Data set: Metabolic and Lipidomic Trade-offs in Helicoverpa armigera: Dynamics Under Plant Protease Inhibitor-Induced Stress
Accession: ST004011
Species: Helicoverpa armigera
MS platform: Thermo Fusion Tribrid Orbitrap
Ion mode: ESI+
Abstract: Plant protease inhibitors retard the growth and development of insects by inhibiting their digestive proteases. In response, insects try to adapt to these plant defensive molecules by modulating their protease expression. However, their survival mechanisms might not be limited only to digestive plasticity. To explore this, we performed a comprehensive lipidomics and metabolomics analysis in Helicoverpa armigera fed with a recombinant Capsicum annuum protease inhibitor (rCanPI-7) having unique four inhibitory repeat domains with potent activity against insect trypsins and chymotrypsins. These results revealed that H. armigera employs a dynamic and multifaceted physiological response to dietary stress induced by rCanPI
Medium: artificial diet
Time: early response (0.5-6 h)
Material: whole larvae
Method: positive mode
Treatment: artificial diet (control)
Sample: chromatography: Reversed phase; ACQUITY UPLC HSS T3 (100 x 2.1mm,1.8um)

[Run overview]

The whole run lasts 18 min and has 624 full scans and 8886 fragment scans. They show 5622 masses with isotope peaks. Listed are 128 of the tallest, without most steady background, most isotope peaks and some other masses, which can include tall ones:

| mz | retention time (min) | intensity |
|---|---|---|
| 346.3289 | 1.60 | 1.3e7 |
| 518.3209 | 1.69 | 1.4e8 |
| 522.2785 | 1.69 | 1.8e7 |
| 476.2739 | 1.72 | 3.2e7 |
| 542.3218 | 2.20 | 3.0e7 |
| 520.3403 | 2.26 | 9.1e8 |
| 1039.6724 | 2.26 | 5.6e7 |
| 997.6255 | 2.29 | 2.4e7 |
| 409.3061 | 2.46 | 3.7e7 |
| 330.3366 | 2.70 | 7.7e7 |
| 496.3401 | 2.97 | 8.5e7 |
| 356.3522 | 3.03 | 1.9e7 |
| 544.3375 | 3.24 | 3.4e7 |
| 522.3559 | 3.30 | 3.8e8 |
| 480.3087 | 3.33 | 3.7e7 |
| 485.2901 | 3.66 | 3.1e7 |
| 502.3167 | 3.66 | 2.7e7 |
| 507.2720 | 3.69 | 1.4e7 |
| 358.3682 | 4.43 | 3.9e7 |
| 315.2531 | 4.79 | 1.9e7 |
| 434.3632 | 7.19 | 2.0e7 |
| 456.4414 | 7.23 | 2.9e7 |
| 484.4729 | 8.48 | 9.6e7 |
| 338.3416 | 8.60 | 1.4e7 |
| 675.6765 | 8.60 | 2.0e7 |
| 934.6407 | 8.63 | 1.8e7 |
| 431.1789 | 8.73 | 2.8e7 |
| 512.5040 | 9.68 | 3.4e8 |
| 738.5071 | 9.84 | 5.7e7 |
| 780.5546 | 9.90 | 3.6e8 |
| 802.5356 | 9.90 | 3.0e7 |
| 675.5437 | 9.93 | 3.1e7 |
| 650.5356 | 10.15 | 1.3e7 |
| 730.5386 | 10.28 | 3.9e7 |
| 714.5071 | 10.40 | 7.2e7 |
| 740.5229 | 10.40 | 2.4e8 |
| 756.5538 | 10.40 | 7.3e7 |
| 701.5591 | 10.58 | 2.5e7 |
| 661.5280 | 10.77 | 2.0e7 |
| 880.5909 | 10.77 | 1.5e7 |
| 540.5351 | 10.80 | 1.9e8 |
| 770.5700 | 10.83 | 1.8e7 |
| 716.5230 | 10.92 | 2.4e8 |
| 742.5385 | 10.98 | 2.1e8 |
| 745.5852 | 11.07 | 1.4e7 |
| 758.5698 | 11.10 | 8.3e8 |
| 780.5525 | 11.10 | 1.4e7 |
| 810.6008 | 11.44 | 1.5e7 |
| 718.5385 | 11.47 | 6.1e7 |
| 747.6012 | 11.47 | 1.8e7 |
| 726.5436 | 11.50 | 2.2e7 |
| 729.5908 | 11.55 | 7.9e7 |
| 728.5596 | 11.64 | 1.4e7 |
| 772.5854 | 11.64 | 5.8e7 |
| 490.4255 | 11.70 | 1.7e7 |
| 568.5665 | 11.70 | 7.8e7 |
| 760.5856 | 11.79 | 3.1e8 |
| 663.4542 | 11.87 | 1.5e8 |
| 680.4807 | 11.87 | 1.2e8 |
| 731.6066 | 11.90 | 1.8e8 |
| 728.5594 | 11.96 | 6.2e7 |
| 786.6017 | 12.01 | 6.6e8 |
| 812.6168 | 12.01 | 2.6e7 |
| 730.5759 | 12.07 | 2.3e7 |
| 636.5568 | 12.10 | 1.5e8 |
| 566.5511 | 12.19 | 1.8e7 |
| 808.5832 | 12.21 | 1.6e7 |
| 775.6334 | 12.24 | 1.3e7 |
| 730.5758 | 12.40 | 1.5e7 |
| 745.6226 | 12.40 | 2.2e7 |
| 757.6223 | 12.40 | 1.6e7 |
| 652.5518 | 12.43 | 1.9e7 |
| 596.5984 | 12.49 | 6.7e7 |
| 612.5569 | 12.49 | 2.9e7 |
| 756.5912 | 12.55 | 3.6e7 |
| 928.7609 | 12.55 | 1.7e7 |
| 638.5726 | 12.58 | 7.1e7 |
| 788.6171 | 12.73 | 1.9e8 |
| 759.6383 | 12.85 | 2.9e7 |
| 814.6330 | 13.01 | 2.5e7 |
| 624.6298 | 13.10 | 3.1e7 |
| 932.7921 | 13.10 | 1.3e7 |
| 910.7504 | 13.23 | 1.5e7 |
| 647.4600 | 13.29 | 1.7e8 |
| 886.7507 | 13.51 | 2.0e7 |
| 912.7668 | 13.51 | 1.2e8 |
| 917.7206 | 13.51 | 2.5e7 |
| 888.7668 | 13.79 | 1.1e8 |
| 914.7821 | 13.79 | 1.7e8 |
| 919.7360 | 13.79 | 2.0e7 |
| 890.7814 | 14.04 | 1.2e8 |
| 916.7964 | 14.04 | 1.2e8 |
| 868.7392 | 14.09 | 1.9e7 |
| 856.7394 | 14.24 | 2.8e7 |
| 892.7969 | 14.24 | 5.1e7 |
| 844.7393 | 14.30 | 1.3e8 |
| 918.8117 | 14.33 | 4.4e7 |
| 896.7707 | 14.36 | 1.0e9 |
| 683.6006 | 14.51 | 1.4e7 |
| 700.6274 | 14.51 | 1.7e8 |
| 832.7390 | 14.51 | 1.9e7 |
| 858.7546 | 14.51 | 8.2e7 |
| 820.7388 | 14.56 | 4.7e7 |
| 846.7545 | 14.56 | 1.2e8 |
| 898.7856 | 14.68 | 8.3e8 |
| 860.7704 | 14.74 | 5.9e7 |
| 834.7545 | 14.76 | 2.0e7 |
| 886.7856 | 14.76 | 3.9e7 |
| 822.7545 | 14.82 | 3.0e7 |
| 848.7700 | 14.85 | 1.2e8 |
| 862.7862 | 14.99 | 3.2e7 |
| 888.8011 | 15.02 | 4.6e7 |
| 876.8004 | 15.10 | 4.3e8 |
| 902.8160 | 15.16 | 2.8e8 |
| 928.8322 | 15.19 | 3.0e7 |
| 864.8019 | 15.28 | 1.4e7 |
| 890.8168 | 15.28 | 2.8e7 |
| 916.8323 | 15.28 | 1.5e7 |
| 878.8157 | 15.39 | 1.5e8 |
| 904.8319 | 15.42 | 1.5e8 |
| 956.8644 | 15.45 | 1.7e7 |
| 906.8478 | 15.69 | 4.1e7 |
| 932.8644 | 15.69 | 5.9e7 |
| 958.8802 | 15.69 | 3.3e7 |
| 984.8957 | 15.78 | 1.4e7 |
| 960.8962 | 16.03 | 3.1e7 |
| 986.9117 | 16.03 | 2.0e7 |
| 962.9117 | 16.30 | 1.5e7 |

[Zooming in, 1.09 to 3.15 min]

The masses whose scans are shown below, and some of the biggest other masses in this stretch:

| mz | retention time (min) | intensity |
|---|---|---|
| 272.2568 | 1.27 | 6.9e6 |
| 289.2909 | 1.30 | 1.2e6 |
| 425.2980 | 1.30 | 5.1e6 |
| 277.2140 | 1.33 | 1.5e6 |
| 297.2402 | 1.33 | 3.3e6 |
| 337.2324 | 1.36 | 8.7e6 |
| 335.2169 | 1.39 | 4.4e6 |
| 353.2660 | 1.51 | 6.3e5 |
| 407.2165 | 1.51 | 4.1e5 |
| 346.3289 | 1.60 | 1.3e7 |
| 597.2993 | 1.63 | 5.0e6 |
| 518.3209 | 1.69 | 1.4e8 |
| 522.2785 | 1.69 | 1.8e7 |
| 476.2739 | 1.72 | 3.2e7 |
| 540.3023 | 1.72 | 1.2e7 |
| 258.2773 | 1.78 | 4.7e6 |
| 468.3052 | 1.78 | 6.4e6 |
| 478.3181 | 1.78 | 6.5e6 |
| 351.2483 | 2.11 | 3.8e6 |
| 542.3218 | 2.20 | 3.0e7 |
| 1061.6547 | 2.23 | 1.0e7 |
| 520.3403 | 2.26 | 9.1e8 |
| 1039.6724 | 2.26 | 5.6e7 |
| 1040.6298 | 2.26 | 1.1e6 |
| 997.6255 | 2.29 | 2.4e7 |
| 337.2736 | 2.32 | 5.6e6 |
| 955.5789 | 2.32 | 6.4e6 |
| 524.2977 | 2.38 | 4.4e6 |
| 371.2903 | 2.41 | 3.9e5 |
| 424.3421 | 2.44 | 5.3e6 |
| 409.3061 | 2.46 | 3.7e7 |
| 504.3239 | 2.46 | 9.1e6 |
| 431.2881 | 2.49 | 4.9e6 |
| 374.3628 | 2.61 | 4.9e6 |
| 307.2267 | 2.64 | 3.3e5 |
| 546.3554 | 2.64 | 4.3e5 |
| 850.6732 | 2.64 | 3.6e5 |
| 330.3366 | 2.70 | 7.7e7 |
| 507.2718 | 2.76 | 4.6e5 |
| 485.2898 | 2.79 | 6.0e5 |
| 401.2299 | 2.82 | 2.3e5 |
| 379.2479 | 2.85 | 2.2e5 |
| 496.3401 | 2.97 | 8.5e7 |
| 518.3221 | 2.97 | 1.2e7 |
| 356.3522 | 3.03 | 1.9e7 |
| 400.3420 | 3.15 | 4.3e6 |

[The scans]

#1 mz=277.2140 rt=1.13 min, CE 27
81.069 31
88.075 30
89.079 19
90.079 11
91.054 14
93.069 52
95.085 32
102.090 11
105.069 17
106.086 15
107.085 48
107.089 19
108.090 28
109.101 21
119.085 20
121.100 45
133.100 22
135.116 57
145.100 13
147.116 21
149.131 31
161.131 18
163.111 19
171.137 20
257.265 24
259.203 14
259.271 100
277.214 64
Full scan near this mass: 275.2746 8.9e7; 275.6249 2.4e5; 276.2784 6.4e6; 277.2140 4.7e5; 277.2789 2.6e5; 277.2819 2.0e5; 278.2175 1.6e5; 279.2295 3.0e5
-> Ion formula probably C18H29O2+.
Peaks: m/z 81.069 C6H9+; m/z 91.054 C7H7+; m/z 93.069 C7H9+; m/z 95.085 C7H11+; m/z 105.069 C8H9+; m/z 107.085 C8H11+; m/z 109.101 C8H13+; m/z 119.085 C9H11+; m/z 121.100 C9H13+; m/z 133.100 C10H13+; m/z 135.116 C10H15+; m/z 145.100 C11H13+; m/z 147.116 C11H15+; m/z 149.131 C11H17+; m/z 161.131 C12H17+; m/z 163.111 C11H15O+; m/z 171.137 C10H19O2+; m/z 277.214 precursor

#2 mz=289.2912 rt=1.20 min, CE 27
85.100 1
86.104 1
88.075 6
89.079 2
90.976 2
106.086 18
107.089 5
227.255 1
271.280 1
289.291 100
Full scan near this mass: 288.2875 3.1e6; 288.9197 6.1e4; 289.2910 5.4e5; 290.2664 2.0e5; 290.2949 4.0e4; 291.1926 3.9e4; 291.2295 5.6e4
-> Fragments with one fitting formula: 88.075 C4H10NO+, 85.100 C6H13+.

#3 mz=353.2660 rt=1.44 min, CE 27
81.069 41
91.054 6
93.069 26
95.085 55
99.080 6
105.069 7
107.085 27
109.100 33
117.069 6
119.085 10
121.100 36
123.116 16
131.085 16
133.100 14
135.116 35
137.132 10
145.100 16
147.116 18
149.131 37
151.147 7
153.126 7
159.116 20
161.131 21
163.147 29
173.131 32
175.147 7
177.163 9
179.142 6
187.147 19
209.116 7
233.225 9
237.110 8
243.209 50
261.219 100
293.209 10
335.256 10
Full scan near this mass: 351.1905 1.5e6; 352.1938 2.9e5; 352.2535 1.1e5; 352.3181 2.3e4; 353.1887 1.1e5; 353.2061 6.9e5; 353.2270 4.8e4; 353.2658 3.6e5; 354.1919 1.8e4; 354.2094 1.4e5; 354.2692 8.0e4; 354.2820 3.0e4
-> Tentative formulas, best first: C19H38NaO4+ 0.21. Fragments with one fitting formula: 163.147 C12H19+, 161.131 C12H17+, 153.126 C10H17O+, 151.147 C11H19+, 149.131 C11H17+, 147.116 C11H15+, 145.100 C11H13+, 137.132 C10H17+, 135.116 C10H15+, 133.100 C10H13+, 131.085 C10H11+, 123.116 C9H15+, 121.100 C9H13+, 119.085 C9H11+, 117.069 C9H9+, 109.100 C8H13+, 107.085 C8H11+, 105.069 C8H9+, 99.080 C6H11O+, 95.085 C7H11+, 93.069 C7H9+, 91.054 C7H7+, 81.069 C6H9+. The spectrum may be mixed.

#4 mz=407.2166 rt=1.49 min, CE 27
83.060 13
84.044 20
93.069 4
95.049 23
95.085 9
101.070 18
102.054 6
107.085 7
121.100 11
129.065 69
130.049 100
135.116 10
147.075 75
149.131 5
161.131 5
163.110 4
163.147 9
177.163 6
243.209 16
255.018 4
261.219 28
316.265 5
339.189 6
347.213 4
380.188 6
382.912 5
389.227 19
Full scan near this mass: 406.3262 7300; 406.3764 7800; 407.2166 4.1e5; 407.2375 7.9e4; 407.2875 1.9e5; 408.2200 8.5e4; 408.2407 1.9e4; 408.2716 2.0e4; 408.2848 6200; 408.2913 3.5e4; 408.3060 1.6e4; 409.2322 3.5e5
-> Tentative formulas, best first: C21H31N2O6+ 0.14. Fragments with one fitting formula: 163.147 C12H19+, 161.131 C12H17+, 147.075 C5H11N2O3+, 135.116 C10H15+, 130.049 C5H8NO3+, 129.065 C5H9N2O2+, 121.100 C9H13+, 107.085 C8H11+, 102.054 C4H8NO2+, 101.070 C4H9N2O+, 95.085 C7H11+, 95.049 C6H7O+, 84.044 C4H6NO+, 83.060 C4H7N2+.

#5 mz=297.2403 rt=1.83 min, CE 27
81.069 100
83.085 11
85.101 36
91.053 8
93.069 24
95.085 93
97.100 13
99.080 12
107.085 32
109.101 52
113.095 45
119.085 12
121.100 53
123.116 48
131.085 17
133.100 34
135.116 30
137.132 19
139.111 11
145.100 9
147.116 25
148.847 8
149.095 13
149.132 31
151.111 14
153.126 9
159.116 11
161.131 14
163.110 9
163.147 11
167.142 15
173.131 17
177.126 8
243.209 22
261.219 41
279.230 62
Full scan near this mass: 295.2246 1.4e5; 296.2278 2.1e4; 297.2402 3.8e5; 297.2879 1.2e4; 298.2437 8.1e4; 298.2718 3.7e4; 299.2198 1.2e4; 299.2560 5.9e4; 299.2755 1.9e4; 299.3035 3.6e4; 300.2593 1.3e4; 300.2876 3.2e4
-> Fragments with one fitting formula: 163.147 C12H19+, 153.126 C10H17O+, 151.111 C10H15O+, 149.132 C11H17+, 139.111 C9H15O+, 137.132 C10H17+, 135.116 C10H15+, 123.116 C9H15+, 121.100 C9H13+, 113.095 C7H13O+, 109.101 C8H13+, 107.085 C8H11+, 99.080 C6H11O+, 97.100 C7H13+, 95.085 C7H11+, 93.069 C7H9+, 91.053 C7H7+, 85.101 C6H13+, 83.085 C6H11+, 81.069 C6H9+.

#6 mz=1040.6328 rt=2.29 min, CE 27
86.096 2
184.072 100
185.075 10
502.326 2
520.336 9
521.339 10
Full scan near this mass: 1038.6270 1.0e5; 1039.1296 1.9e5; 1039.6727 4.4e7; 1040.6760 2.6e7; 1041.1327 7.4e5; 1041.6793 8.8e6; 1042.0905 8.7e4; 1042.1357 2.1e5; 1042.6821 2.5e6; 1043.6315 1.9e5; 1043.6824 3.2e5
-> Reads as multiply charged ion. This ion alone may not settle the call. The spectrum may be mixed.

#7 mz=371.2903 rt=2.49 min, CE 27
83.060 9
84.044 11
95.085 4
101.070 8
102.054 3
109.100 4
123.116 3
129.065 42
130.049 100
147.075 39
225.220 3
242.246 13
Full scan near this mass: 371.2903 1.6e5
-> Ion C20H39N2O4+, likely [M+H]+ of C20H38N2O4; structure open. Likely class: Carboxylic acids and derivatives.
Chance of each structure for C20H38N2O4 [M+H]+: 5-amino-5-oxo-2-(pentadecanoylamino)pentanoic acid, CCCCCCCCCCCCCCC(=O)NC(CCC(N)=O)C(=O)O (in silico) 0.09; other 0.91
Peaks: m/z 83.060 C4H7N2+; m/z 84.044 C4H6NO+; m/z 95.085 C7H11+; m/z 101.070 C4H9N2O+; m/z 129.065 C5H9N2O2+; m/z 130.049 C5H8NO3+; m/z 147.075 C5H11N2O3+; m/z 242.246 C15H32NO+

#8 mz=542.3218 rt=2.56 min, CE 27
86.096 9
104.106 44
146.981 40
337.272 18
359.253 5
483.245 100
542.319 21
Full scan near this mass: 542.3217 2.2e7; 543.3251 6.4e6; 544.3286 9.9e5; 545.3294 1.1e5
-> The ion is C26H50NNaO7P+.
Peaks: m/z 86.096 C5H12N+; m/z 104.106 C5H14NO+; m/z 146.981 C2H5NaO4P+; m/z 337.272 C21H37O3+; m/z 359.253 C21H36NaO3+; m/z 483.245 C23H41NaO7P+ (C3H9N lost); m/z 542.319 precursor

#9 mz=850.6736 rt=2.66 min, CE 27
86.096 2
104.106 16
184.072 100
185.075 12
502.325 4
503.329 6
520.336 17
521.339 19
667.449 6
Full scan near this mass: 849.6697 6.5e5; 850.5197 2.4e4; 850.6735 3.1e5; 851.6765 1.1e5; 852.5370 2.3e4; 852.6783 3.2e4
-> Probably PC O-42:5, C50H92NO7P, as [M+H]+.
Peaks: m/z 104.106 C5H14NO+; m/z 184.072 C5H15NO4P+; m/z 502.325 C26H49NO6P+; m/z 520.336 C26H51NO7P+

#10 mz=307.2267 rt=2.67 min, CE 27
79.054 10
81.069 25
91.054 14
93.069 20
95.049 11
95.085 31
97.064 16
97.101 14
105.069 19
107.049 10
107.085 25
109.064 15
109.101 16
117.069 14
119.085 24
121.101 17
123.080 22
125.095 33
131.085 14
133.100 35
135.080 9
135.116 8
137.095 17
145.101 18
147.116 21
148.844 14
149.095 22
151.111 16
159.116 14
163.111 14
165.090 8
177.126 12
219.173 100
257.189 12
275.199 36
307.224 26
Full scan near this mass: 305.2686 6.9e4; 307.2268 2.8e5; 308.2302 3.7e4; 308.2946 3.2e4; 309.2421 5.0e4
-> The ion is C19H31O3+.
Peaks: m/z 79.054 C6H7+; m/z 81.069 C6H9+; m/z 91.054 C7H7+; m/z 93.069 C7H9+; m/z 95.049 C6H7O+; m/z 95.085 C7H11+; m/z 97.064 C6H9O+; m/z 97.101 C7H13+; m/z 105.069 C8H9+; m/z 107.049 C7H7O+; m/z 107.085 C8H11+; m/z 109.064 C7H9O+; m/z 109.101 C8H13+; m/z 117.069 C9H9+; m/z 119.085 C9H11+; m/z 121.101 C9H13+; m/z 123.080 C8H11O+; m/z 125.095 C8H13O+; m/z 131.085 C10H11+; m/z 133.100 C10H13+; m/z 135.080 C9H11O+; m/z 135.116 C10H15+; m/z 137.095 C9H13O+; m/z 145.101 C11H13+; m/z 147.116 C11H15+; m/z 149.095 C10H13O+; m/z 151.111 C10H15O+; m/z 159.116 C12H15+; m/z 163.111 C11H15O+; m/z 165.090 C10H13O2+; m/z 177.126 C12H17O+; m/z 219.173 C15H23O+ (C4H8O2 lost); m/z 257.189 C18H25O+; m/z 275.199 C18H27O2+ (CH4O lost); m/z 307.224 precursor

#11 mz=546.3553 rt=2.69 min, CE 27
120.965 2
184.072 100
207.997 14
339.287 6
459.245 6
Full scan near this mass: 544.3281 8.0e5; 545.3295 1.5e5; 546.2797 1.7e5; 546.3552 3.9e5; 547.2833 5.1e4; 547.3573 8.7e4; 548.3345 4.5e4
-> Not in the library, but it fragments like LPC 20:2 offset by -2.0157 = -H2. Likely C28H52NO7P, observed as [M+H]+. Suggests two fewer hydrogens (one more ring or double bond). Treat the relationship as a lead only.
Peaks: m/z 184.072 C5H15NO4P+; m/z 339.287 C21H39O3+

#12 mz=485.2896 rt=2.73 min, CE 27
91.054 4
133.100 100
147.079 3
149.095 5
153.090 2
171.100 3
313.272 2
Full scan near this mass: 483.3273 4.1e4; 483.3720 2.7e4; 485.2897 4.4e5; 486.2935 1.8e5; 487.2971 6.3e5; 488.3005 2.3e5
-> [M+H]+ of C29H40O6; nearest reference CCCc1ccc(C2OC(C(O)CO)C3OC(c4ccc(CCC)cc4)OC(CCC)C3O2)cc1, or a close isomer. Belongs to Benzenoids / Benzene and substituted derivatives.
Peaks: m/z 91.054 C7H7+; m/z 133.100 C10H13+; m/z 147.079 C10H11O+; m/z 149.095 C10H13O+; m/z 153.090 C9H13O2+

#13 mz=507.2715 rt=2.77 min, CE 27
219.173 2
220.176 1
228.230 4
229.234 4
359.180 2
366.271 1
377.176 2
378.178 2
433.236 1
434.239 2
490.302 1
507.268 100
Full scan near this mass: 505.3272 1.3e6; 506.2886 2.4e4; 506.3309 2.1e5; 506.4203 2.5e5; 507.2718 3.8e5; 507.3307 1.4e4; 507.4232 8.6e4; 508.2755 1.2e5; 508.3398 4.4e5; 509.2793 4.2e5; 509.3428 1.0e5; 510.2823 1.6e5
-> Elutes with scan 12, and together they fit one molecule, C29H40O6, as [M+H]+ there and [M+Na]+ here. That would make the ion C29H40NaO6+.

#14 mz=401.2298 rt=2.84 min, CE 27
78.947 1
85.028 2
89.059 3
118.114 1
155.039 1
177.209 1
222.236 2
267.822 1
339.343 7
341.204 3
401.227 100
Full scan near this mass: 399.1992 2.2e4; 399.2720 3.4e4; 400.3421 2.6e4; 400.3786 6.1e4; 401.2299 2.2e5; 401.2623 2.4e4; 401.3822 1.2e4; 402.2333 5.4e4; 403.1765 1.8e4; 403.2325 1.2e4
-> The ion is C22H34NaO5+. This ion alone may not settle the call.

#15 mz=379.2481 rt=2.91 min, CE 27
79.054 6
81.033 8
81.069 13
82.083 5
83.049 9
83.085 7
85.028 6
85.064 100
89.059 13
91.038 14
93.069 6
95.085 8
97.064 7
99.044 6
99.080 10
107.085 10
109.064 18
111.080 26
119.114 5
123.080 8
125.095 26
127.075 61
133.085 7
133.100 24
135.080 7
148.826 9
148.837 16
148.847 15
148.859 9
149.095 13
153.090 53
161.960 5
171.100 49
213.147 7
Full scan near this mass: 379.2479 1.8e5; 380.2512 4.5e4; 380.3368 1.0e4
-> Ion C22H35O5+, likely [M+H]+ of C22H34O5; structure open.
Peaks: m/z 79.054 C6H7+; m/z 81.033 C5H5O+; m/z 81.069 C6H9+; m/z 83.049 C5H7O+; m/z 83.085 C6H11+; m/z 85.028 C4H5O2+; m/z 85.064 C5H9O+; m/z 91.038 C3H7O3+; m/z 93.069 C7H9+; m/z 95.085 C7H11+; m/z 97.064 C6H9O+; m/z 99.044 C5H7O2+; m/z 99.080 C6H11O+; m/z 107.085 C8H11+; m/z 109.064 C7H9O+; m/z 111.080 C7H11O+; m/z 123.080 C8H11O+; m/z 125.095 C8H13O+; m/z 127.075 C7H11O2+; m/z 133.100 C10H13+; m/z 135.080 C9H11O+; m/z 149.095 C10H13O+; m/z 153.090 C9H13O2+; m/z 171.100 C9H15O3+; m/z 213.147 C12H21O3+

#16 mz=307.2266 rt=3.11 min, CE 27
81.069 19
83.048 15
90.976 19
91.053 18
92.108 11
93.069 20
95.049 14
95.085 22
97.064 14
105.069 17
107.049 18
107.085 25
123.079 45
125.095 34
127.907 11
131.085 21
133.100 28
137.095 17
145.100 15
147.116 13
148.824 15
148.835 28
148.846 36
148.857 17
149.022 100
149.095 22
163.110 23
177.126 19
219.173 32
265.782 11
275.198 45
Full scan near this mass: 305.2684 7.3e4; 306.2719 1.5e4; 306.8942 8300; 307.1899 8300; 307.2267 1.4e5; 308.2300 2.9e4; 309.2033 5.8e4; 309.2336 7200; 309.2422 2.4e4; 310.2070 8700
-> Ion C19H31O3+, likely [M+H]+ of C19H30O3; structure open.
Peaks: m/z 81.069 C6H9+; m/z 83.048 C5H7O+; m/z 91.053 C7H7+; m/z 93.069 C7H9+; m/z 95.049 C6H7O+; m/z 95.085 C7H11+; m/z 97.064 C6H9O+; m/z 105.069 C8H9+; m/z 107.049 C7H7O+; m/z 107.085 C8H11+; m/z 123.079 C8H11O+; m/z 125.095 C8H13O+; m/z 131.085 C10H11+; m/z 133.100 C10H13+; m/z 137.095 C9H13O+; m/z 145.100 C11H13+; m/z 147.116 C11H15+; m/z 149.095 C10H13O+; m/z 163.110 C11H15O+; m/z 177.126 C12H17O+; m/z 219.173 C15H23O+ (C4H8O2 lost); m/z 275.198 C18H27O2+ (CH4O lost)

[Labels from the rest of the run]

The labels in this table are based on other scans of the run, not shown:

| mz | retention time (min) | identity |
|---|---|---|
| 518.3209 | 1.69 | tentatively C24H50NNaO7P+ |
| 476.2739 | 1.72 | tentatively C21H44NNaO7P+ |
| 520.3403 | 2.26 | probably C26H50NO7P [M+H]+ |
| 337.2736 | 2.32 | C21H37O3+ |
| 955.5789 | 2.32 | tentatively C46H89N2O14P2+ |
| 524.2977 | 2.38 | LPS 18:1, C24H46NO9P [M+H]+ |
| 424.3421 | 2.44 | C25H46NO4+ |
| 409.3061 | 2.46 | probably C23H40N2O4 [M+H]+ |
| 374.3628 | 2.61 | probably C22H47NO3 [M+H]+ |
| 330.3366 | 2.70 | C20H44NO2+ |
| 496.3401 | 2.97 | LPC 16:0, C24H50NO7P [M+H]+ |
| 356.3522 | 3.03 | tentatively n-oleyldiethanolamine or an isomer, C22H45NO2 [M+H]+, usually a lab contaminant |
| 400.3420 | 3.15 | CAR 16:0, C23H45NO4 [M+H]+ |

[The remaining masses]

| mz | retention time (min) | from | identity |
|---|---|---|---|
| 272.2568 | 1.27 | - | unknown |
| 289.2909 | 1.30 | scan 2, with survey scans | probably an isotope peak of 288.2876 |
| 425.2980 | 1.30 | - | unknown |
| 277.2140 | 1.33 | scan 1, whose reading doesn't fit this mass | unknown |
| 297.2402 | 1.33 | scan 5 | unknown |
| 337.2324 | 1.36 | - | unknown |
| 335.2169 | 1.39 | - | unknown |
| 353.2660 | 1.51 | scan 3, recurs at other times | unknown (perhaps background, or a peak's tail) |
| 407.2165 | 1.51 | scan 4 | unknown |
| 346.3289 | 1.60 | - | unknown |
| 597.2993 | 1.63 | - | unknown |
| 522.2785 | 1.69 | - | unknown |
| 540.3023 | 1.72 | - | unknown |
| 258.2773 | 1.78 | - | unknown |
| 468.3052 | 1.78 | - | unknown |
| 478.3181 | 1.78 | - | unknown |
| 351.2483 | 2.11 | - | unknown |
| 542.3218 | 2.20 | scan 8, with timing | probably [M+Na]+ of the molecule that gives 520.3403 (C26H50NO7P) |
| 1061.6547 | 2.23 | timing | probably [2M+Na]+ of the molecule that gives 520.3403 (C26H50NO7P) |
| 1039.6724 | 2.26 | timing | probably [2M+H]+ of the molecule that gives 520.3403 (C26H50NO7P) |
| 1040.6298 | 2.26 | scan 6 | probably a multiply charged ion |
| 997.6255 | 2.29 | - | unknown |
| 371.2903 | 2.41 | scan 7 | probably C20H38N2O4 [M+H]+ |
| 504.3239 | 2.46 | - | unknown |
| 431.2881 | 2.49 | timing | probably [M+Na]+ of the molecule that gives 409.3061 (C23H40N2O4) |
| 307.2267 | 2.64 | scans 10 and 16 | probably C19H30O3 [M+H]+ |
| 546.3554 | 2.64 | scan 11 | probably C28H52NO7P [M+H]+ |
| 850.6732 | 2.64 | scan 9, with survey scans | probably an isotope peak of 849.6696, and not the ion that its scan alone suggests |
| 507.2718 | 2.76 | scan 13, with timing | probably [M+Na]+ of the molecule that gives 485.2898 (C29H40O6) |
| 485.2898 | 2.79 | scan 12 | tentatively CCCc1ccc(C2OC(C(O)CO)C3OC(c4ccc(CCC)cc4)OC(CCC)C3O2)cc1 or an isomer, C29H40O6 [M+H]+ |
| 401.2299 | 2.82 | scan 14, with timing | probably [M+Na]+ of the molecule that gives 379.2479 (C22H34O5) |
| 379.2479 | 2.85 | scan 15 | probably C22H34O5 [M+H]+ |
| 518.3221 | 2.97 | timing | probably [M+Na]+ of the molecule that gives 496.3401 (LPC 16:0) |

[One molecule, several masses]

- At 2.26 min, 4 masses probably come from one molecule, C26H50NO7P: 520.3403 [M+H]+, 542.3218 [M+Na]+, 1039.6724 [2M+H]+ and 1061.6547 [2M+Na]+.
- At 2.46 min, 2 masses probably come from one molecule, C23H40N2O4: 409.3061 [M+H]+ and 431.2881 [M+Na]+.
- At 2.79 min, 2 masses probably come from one molecule, tentatively CCCc1ccc(C2OC(C(O)CO)C3OC(c4ccc(CCC)cc4)OC(CCC)C3O2)cc1 or an isomer (C29H40O6): 485.2898 [M+H]+ and 507.2718 [M+Na]+.
- At 2.85 min, 2 masses probably come from one molecule, C22H34O5: 379.2479 [M+H]+ and 401.2299 [M+Na]+.
- At 2.97 min, 2 masses probably come from one molecule, LPC 16:0 (C24H50NO7P): 496.3401 [M+H]+ and 518.3221 [M+Na]+.